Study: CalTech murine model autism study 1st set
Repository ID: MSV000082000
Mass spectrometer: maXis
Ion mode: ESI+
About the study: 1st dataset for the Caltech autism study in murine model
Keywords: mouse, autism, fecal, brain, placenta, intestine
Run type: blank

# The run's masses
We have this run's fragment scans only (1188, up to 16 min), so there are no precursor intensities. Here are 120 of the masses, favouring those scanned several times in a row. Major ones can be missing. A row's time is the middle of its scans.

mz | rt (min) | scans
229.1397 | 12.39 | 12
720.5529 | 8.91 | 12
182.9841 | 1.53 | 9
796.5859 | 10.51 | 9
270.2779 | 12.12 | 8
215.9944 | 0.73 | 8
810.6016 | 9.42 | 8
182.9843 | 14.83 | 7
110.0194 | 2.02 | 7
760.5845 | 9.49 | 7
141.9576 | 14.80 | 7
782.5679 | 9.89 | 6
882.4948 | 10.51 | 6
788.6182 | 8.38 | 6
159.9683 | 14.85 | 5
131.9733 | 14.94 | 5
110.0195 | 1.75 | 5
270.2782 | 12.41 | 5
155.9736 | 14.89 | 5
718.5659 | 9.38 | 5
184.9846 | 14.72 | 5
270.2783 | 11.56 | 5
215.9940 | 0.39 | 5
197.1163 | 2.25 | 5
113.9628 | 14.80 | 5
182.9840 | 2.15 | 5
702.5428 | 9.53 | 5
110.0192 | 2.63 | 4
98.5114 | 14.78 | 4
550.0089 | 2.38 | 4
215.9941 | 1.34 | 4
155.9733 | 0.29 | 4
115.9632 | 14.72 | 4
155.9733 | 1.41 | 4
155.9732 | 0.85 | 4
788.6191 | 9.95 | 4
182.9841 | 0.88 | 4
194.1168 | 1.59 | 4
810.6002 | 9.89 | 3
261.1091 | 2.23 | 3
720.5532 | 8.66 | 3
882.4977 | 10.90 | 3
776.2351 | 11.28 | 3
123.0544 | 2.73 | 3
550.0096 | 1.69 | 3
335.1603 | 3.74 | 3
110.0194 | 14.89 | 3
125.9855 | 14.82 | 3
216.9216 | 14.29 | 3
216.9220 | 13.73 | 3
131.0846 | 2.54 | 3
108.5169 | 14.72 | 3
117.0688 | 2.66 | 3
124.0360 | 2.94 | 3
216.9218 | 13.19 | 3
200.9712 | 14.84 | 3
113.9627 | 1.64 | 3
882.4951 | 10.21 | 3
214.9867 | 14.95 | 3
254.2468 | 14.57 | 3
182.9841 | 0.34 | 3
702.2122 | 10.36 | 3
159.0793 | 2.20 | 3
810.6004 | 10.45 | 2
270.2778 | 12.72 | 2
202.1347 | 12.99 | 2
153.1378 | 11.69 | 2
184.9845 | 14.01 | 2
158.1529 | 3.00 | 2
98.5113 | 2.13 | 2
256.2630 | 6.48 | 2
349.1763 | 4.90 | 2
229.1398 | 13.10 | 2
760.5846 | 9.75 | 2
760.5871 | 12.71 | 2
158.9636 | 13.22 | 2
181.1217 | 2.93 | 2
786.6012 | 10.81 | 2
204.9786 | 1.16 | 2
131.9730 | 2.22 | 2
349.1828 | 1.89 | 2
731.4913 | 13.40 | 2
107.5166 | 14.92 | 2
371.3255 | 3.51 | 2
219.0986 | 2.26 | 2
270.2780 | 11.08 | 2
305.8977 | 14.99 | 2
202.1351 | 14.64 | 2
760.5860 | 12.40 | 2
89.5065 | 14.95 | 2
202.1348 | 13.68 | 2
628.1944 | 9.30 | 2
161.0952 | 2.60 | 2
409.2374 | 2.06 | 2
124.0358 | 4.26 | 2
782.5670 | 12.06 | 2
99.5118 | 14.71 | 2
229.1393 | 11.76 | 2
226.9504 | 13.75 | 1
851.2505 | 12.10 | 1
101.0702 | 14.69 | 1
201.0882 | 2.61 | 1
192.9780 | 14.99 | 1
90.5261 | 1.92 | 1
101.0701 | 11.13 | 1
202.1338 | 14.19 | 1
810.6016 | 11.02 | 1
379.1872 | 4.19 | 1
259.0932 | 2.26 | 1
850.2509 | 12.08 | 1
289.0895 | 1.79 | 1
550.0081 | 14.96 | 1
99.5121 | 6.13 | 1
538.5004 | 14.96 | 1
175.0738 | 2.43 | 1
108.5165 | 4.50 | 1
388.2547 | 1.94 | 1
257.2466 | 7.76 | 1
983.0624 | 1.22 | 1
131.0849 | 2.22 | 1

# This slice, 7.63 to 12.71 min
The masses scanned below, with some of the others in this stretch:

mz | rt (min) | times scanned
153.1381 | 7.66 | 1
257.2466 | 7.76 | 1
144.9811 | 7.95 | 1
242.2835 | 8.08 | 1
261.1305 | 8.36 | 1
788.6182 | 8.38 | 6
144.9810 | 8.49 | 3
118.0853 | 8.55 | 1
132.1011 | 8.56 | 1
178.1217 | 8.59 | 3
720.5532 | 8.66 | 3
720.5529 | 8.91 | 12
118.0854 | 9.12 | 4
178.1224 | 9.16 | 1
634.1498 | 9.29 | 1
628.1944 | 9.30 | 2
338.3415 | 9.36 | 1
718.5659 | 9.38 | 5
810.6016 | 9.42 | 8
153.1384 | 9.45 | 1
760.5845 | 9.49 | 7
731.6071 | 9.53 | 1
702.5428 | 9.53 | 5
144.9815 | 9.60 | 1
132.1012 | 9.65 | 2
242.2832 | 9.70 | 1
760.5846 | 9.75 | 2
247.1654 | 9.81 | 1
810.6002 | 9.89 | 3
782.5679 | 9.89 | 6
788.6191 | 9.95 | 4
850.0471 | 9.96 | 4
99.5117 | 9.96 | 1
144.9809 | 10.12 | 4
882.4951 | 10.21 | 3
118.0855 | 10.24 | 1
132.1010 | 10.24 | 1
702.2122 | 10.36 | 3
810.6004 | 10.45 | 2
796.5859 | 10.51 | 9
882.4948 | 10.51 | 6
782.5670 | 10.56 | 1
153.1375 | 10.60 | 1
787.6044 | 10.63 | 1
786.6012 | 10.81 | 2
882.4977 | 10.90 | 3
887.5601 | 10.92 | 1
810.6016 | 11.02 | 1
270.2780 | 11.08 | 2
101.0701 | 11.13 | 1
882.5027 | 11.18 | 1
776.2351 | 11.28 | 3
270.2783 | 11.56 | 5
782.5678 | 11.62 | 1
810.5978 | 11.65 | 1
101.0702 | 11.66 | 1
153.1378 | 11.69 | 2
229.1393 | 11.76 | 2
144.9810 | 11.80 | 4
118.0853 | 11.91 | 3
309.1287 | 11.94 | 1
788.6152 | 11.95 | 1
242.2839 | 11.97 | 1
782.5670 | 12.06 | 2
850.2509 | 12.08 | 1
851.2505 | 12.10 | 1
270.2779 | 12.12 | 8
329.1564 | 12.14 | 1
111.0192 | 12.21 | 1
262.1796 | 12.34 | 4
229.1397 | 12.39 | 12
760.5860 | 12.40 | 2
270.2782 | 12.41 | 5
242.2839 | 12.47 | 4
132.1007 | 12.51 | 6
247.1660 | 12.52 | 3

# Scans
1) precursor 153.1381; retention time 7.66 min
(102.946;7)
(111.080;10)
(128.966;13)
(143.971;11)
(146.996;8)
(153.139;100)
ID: Best ion formula, uncertain: C9H17N2+.

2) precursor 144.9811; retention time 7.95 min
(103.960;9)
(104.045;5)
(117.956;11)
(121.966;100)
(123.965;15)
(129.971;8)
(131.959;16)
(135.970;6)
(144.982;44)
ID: Reads as inorganic or metal-containing ion. Confidence 0.80.

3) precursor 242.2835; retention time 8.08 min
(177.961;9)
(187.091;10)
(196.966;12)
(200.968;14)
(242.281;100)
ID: Best ion formula, uncertain: C16H36N+.

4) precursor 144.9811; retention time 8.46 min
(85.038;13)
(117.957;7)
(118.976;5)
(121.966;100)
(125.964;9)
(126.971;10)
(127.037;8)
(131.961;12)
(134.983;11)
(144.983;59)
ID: Reads as inorganic or metal-containing ion. This scan alone may not settle the call. Confidence 0.55.

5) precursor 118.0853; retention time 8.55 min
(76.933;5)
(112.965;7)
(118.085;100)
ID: Best ion formula, uncertain: C5H12NO2+. This scan alone may not settle the call.

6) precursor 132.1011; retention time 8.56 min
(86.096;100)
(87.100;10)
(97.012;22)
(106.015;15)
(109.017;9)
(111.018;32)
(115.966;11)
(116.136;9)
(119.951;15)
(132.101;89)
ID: Likely formula C6H13NO2 ([M+H]+, ion C6H14NO2+).

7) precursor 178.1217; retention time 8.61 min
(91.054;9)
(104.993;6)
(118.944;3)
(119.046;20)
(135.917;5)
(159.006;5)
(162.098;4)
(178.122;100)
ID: Best ion formula, uncertain: C11H16NO+.

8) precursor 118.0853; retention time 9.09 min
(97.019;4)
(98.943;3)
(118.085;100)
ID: Best ion formula, uncertain: C5H12NO2+. This scan alone may not settle the call.

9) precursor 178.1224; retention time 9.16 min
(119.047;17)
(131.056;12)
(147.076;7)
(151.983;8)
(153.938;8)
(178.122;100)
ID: Composition C11H16NO+; not identified further. This scan alone may not settle the call.

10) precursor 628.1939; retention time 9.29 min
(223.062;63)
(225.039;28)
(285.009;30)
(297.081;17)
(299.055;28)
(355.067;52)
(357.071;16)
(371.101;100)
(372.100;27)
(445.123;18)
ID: Reads as siloxane background ion. This scan alone may not settle the call. Confidence 0.93.

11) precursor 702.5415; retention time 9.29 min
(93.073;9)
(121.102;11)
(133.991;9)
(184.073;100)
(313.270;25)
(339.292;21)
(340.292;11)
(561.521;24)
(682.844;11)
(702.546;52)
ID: Best ion formula, uncertain: C39H77NO7P+. Confidence 0.74. Likely class: Glycerophospholipids.
Peak assignments:
702.546 C39H77NO7P+ (precursor)
561.521 C37H69O3+
339.292 C24H37N+•
313.270 C19H37O3+
184.073 C5H15NO4P+

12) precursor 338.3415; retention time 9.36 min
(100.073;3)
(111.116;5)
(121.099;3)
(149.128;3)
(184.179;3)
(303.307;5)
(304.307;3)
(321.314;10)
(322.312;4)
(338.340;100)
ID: Probably FA 22:1 amide, C22H43NO, as [M+H]+.

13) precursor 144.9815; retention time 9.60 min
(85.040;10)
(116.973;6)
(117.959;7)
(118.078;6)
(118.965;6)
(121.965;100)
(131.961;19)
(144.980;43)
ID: Best ion formula, uncertain: C2H7ClO3P+. This scan alone may not settle the call. Some main peaks are unassigned, so the spectrum may be mixed.

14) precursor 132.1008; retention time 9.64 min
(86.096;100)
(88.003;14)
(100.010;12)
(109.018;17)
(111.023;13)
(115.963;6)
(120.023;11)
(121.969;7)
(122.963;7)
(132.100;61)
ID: Best ion formula, uncertain: C6H14NO2+. This scan alone may not settle the call. Confidence 0.66.
Chance of each structure for C6H13NO2 [M+H]+:
Leucine, CC(C)CC(N)C(=O)O, p=0.39
Isoleucine, CCC(C)C(N)C(=O)O, p=0.05
not listed, p=0.56
Peak assignments:
132.100 C6H14NO2+ (precursor)
86.096 C5H12N+ (CH2O2 lost)

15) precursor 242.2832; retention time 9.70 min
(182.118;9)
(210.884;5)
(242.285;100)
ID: Composition C16H36N+; not identified further. This scan alone may not settle the call.

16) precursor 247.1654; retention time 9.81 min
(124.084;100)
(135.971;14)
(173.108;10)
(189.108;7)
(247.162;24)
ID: Composition C12H19N6+; not identified further. This scan alone may not settle the call. Some main peaks are unassigned, so the spectrum may be mixed.

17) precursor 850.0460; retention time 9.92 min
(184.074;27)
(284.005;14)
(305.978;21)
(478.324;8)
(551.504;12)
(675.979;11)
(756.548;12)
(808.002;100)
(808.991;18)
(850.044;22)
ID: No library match. No confident formula. Losses from the precursor: C3H6 to 808.002.

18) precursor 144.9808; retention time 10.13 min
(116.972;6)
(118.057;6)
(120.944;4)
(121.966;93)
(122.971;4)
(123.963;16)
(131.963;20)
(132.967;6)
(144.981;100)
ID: Reads as inorganic or metal-containing ion. Confidence 0.80.

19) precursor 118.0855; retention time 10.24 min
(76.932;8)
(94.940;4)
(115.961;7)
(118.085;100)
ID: Best ion formula, uncertain: C5H12NO2+.

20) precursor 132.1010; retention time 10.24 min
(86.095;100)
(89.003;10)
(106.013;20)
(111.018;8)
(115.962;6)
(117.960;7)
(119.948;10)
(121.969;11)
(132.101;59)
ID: Best ion formula, uncertain: C6H14NO2+. This scan alone may not settle the call.

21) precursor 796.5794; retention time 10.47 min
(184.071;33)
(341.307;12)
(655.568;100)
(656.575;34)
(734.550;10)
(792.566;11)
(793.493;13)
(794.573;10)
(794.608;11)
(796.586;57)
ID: Best ion formula, uncertain: C45H83NO8P+. Confidence 0.74. Likely class: Glycerophospholipids.
Peak assignments:
796.586 C45H83NO8P+ (precursor)
655.568 C43H75O4+
341.307 C24H39N+•

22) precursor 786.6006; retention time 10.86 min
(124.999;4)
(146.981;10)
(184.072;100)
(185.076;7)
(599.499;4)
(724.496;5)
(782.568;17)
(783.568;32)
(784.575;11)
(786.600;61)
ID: Best ion formula, uncertain: C44H85NO8P+. This scan alone may not settle the call. Confidence 0.86.
Peak assignments:
786.600 C44H85NO8P+ (precursor)
184.072 C5H15NO4P+

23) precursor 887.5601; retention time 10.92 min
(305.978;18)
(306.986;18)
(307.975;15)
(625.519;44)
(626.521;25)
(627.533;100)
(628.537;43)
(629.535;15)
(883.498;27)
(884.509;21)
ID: Probably PI 38:4, C47H83O13P, as [M+H]+. Confidence 0.74.
Peak assignments:
627.533 C41H71O4+
626.521 C41H70O4+•

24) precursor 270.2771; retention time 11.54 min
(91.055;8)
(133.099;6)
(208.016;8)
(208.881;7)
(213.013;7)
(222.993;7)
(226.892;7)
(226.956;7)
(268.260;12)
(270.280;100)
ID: Best ion formula, uncertain: C17H36NO+. This scan alone may not settle the call.

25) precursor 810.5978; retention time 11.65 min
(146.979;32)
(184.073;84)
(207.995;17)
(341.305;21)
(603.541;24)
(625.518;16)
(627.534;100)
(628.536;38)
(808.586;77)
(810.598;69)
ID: Likely formula C46H85NO8P ([M]+, ion C46H85NO8P+). Confidence 0.74. Likely class: Glycerophospholipids.
Peak assignments:
810.598 C46H85NO8P+ (precursor)
627.534 C41H71O4+
341.305 C21H41O3+
184.073 C5H15NO4P+

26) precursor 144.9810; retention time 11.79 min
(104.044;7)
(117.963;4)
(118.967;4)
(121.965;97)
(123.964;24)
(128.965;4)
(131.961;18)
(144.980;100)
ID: Reads as inorganic or metal-containing ion. Confidence 0.80.

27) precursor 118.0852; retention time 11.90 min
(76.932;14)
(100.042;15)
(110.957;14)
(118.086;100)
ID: Best ion formula, uncertain: C5H12NO2+. This scan alone may not settle the call.

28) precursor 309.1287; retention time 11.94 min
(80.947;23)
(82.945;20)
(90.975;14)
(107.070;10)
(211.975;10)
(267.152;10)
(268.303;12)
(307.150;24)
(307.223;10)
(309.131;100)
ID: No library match. No confident formula.

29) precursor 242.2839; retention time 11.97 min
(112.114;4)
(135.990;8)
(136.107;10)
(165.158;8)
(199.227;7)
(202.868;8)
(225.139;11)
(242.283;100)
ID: Composition C16H36N+; not identified further.

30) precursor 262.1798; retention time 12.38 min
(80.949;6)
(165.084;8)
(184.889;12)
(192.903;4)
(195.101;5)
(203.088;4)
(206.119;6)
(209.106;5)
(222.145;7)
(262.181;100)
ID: Best ion formula, uncertain: C16H24NO2+. This scan alone may not settle the call.

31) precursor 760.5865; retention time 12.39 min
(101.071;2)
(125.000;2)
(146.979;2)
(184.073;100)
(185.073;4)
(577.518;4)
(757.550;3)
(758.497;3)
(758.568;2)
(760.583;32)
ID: Lipid: PC 34:1 (C42H82NO8P, [M+H]+). Sum composition; the individual chains are not resolved.
Peak assignments:
760.583 C42H83NO8P+ (precursor)
577.518 C37H69O4+
184.073 C5H15NO4P+

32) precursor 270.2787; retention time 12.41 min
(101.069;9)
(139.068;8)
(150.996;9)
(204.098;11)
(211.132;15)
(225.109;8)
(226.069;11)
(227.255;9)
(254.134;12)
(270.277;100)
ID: Best ion formula, uncertain: C17H36NO+. This scan alone may not settle the call.

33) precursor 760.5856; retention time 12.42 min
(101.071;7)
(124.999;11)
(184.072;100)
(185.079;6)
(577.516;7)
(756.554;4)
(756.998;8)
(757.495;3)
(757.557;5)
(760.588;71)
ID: [M+H]+ of PC 34:1, C42H82NO8P (rule-based lipid annotation).
Peak assignments:
760.588 C42H83NO8P+ (precursor)
577.516 C37H69O4+
185.079 C9H13O4+
184.072 C5H15NO4P+
124.999 C2H6O4P+

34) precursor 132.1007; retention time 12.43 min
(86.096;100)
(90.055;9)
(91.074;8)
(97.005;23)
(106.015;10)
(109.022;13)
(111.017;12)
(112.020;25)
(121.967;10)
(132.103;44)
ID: Likely formula C6H13NO2 ([M+H]+, ion C6H14NO2+). Confidence 0.98. Likely class: Carboxylic acids and derivatives.
Chance of each structure for C6H13NO2 [M+H]+:
Leucine, CC(C)CC(N)C(=O)O, p=0.09
Isoleucine, CCC(C)C(N)C(=O)O, p=0.08
not listed, p=0.83
Peak assignments:
132.103 C6H14NO2+ (precursor)
91.074 C4H11O2+ (C2H3N lost)
90.055 C3H8NO2+ (C3H6 lost)
86.096 C5H12N+ (CH2O2 lost)

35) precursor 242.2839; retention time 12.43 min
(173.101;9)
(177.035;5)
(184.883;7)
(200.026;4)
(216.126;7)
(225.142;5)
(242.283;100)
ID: Composition C16H36N+; not identified further.

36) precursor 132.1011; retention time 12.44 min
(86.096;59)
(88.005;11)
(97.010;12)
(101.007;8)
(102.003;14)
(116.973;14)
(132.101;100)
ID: Likely formula C6H13NO2 ([M+H]+, ion C6H14NO2+). Confidence 0.95. Likely class: Carboxylic acids and derivatives.
Chance of each structure for C6H13NO2 [M+H]+:
Leucine, CC(C)CC(N)C(=O)O, p=0.32
Isoleucine, CCC(C)C(N)C(=O)O, p=0.04
not listed, p=0.64
Peak assignments:
132.101 C6H14NO2+ (precursor)
86.096 C5H12N+ (CH2O2 lost)

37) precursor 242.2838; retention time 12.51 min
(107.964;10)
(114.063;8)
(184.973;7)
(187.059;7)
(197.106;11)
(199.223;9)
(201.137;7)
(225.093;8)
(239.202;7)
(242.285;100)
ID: Composition C16H36N+; not identified further.

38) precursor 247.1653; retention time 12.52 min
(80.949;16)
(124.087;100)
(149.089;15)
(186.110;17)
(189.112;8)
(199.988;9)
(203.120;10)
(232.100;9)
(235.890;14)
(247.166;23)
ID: Best ion formula, uncertain: C12H19N6+. This scan alone may not settle the call. Confidence 0.90.
Peak assignments:
247.166 C12H19N6+ (precursor)
189.112 C10H13N4+ (C2H6N2 lost)
124.087 C6H10N3+

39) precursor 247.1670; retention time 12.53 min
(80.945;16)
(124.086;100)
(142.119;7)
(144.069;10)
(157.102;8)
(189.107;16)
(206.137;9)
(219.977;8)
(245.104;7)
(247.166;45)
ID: Best ion formula, uncertain: C12H19N6+. This scan alone may not settle the call. Confidence 0.90.
Peak assignments:
247.166 C12H19N6+ (precursor)
144.069 C9H8N2+•
124.086 C6H10N3+

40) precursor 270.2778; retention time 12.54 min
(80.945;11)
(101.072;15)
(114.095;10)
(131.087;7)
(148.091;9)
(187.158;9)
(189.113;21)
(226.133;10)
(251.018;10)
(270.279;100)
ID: Best ion formula, uncertain: C17H36NO+. This scan alone may not settle the call.

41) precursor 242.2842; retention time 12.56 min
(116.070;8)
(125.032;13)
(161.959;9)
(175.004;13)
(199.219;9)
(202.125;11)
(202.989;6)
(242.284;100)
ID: Best ion formula, uncertain: C16H36N+.

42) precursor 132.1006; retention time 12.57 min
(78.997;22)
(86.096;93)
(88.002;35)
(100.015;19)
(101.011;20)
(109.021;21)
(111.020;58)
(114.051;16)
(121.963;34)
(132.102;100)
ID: Best ion formula, uncertain: C6H14NO2+. This scan alone may not settle the call.

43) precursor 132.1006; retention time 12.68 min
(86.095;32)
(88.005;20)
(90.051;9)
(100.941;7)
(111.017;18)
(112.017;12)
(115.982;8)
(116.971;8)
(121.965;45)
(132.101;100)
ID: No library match. No confident formula. Losses from the precursor: CH2O2 to 86.095.

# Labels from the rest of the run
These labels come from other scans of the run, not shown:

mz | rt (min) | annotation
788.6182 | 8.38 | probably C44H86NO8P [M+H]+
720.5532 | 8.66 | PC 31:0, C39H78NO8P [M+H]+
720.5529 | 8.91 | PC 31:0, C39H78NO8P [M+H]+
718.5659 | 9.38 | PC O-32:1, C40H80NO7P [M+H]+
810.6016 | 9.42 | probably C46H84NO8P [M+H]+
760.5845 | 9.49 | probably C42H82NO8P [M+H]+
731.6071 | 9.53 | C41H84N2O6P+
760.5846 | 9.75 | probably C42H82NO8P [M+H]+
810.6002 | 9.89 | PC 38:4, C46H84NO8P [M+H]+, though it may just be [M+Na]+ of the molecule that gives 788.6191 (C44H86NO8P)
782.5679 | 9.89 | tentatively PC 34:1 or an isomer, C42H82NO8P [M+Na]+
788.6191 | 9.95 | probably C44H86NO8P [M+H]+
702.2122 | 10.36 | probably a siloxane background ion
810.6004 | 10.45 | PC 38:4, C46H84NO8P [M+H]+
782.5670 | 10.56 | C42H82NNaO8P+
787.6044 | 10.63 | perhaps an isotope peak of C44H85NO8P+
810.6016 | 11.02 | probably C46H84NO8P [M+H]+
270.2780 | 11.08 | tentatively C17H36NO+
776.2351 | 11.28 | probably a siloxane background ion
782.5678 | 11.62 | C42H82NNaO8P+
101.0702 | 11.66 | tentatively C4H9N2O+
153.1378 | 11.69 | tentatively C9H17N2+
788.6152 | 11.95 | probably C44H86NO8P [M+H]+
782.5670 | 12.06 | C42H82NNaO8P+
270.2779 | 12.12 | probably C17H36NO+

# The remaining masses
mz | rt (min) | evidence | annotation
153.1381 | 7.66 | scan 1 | tentatively C9H17N2+
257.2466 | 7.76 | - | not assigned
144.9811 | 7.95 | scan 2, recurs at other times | probably an inorganic or metal-containing ion (perhaps background, or a peak's tail)
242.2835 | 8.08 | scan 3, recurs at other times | tentatively C16H36N+ (perhaps background, or a peak's tail)
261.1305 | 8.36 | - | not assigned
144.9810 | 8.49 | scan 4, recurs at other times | probably an inorganic or metal-containing ion (perhaps background, or a peak's tail)
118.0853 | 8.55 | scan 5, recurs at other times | tentatively C5H12NO2+ (perhaps background, or a peak's tail)
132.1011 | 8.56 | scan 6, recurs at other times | probably C6H13NO2 [M+H]+ (perhaps background, or a peak's tail)
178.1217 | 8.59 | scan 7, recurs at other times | tentatively C11H16NO+ (perhaps background, or a peak's tail)
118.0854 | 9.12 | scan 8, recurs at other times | tentatively C5H12NO2+ (perhaps background, or a peak's tail)
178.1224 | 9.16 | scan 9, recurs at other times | probably C11H16NO+ (perhaps background, or a peak's tail)
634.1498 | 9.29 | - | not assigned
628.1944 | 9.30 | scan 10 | probably a siloxane background ion
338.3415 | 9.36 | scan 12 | likely FA 22:1 amide, C22H43NO [M+H]+, usually a lab contaminant
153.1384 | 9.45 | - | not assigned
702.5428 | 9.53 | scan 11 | tentatively C39H77NO7P+
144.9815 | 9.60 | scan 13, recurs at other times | tentatively C2H7ClO3P+ (the spectrum may be mixed) (perhaps background, or a peak's tail)
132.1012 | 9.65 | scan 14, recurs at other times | tentatively C6H14NO2+ (perhaps background, or a peak's tail)
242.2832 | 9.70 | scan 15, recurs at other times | probably C16H36N+ (perhaps background, or a peak's tail)
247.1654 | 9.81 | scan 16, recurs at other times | probably C12H19N6+ (the spectrum may be mixed) (perhaps background, or a peak's tail)
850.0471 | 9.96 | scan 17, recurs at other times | not assigned (perhaps background, or a peak's tail)
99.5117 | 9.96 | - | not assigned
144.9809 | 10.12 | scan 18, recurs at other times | probably an inorganic or metal-containing ion (perhaps background, or a peak's tail)
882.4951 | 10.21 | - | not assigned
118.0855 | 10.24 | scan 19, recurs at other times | tentatively C5H12NO2+ (perhaps background, or a peak's tail)
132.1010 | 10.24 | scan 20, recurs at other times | tentatively C6H14NO2+ (perhaps background, or a peak's tail)
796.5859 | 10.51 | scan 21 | tentatively C45H83NO8P+
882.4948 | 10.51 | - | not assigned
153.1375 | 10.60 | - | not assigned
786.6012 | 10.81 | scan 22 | tentatively C44H85NO8P+
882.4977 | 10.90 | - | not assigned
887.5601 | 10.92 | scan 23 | likely PI 38:4, C47H83O13P [M+H]+
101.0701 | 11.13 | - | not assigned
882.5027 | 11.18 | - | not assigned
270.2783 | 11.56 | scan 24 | tentatively C17H36NO+
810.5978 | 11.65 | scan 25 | probably C46H85NO8P [M]+
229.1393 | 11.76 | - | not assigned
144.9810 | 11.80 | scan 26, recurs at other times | probably an inorganic or metal-containing ion (perhaps background, or a peak's tail)
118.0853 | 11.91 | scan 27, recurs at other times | tentatively C5H12NO2+ (perhaps background, or a peak's tail)
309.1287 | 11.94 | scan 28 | not assigned
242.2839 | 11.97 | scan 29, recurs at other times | probably C16H36N+ (perhaps background, or a peak's tail)
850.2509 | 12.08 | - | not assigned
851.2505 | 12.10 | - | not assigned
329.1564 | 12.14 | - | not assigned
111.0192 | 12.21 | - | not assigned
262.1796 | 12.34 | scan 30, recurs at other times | tentatively C16H24NO2+ (perhaps background, or a peak's tail)
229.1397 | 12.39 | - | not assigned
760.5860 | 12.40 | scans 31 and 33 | PC 34:1, C42H82NO8P [M+H]+
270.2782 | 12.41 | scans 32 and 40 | tentatively C17H36NO+
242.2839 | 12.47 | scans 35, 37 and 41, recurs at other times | probably C16H36N+ (perhaps background, or a peak's tail)
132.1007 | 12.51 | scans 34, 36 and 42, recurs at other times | probably C6H13NO2 [M+H]+ (perhaps background, or a peak's tail)
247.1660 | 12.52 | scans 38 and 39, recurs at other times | tentatively C12H19N6+ (perhaps background, or a peak's tail)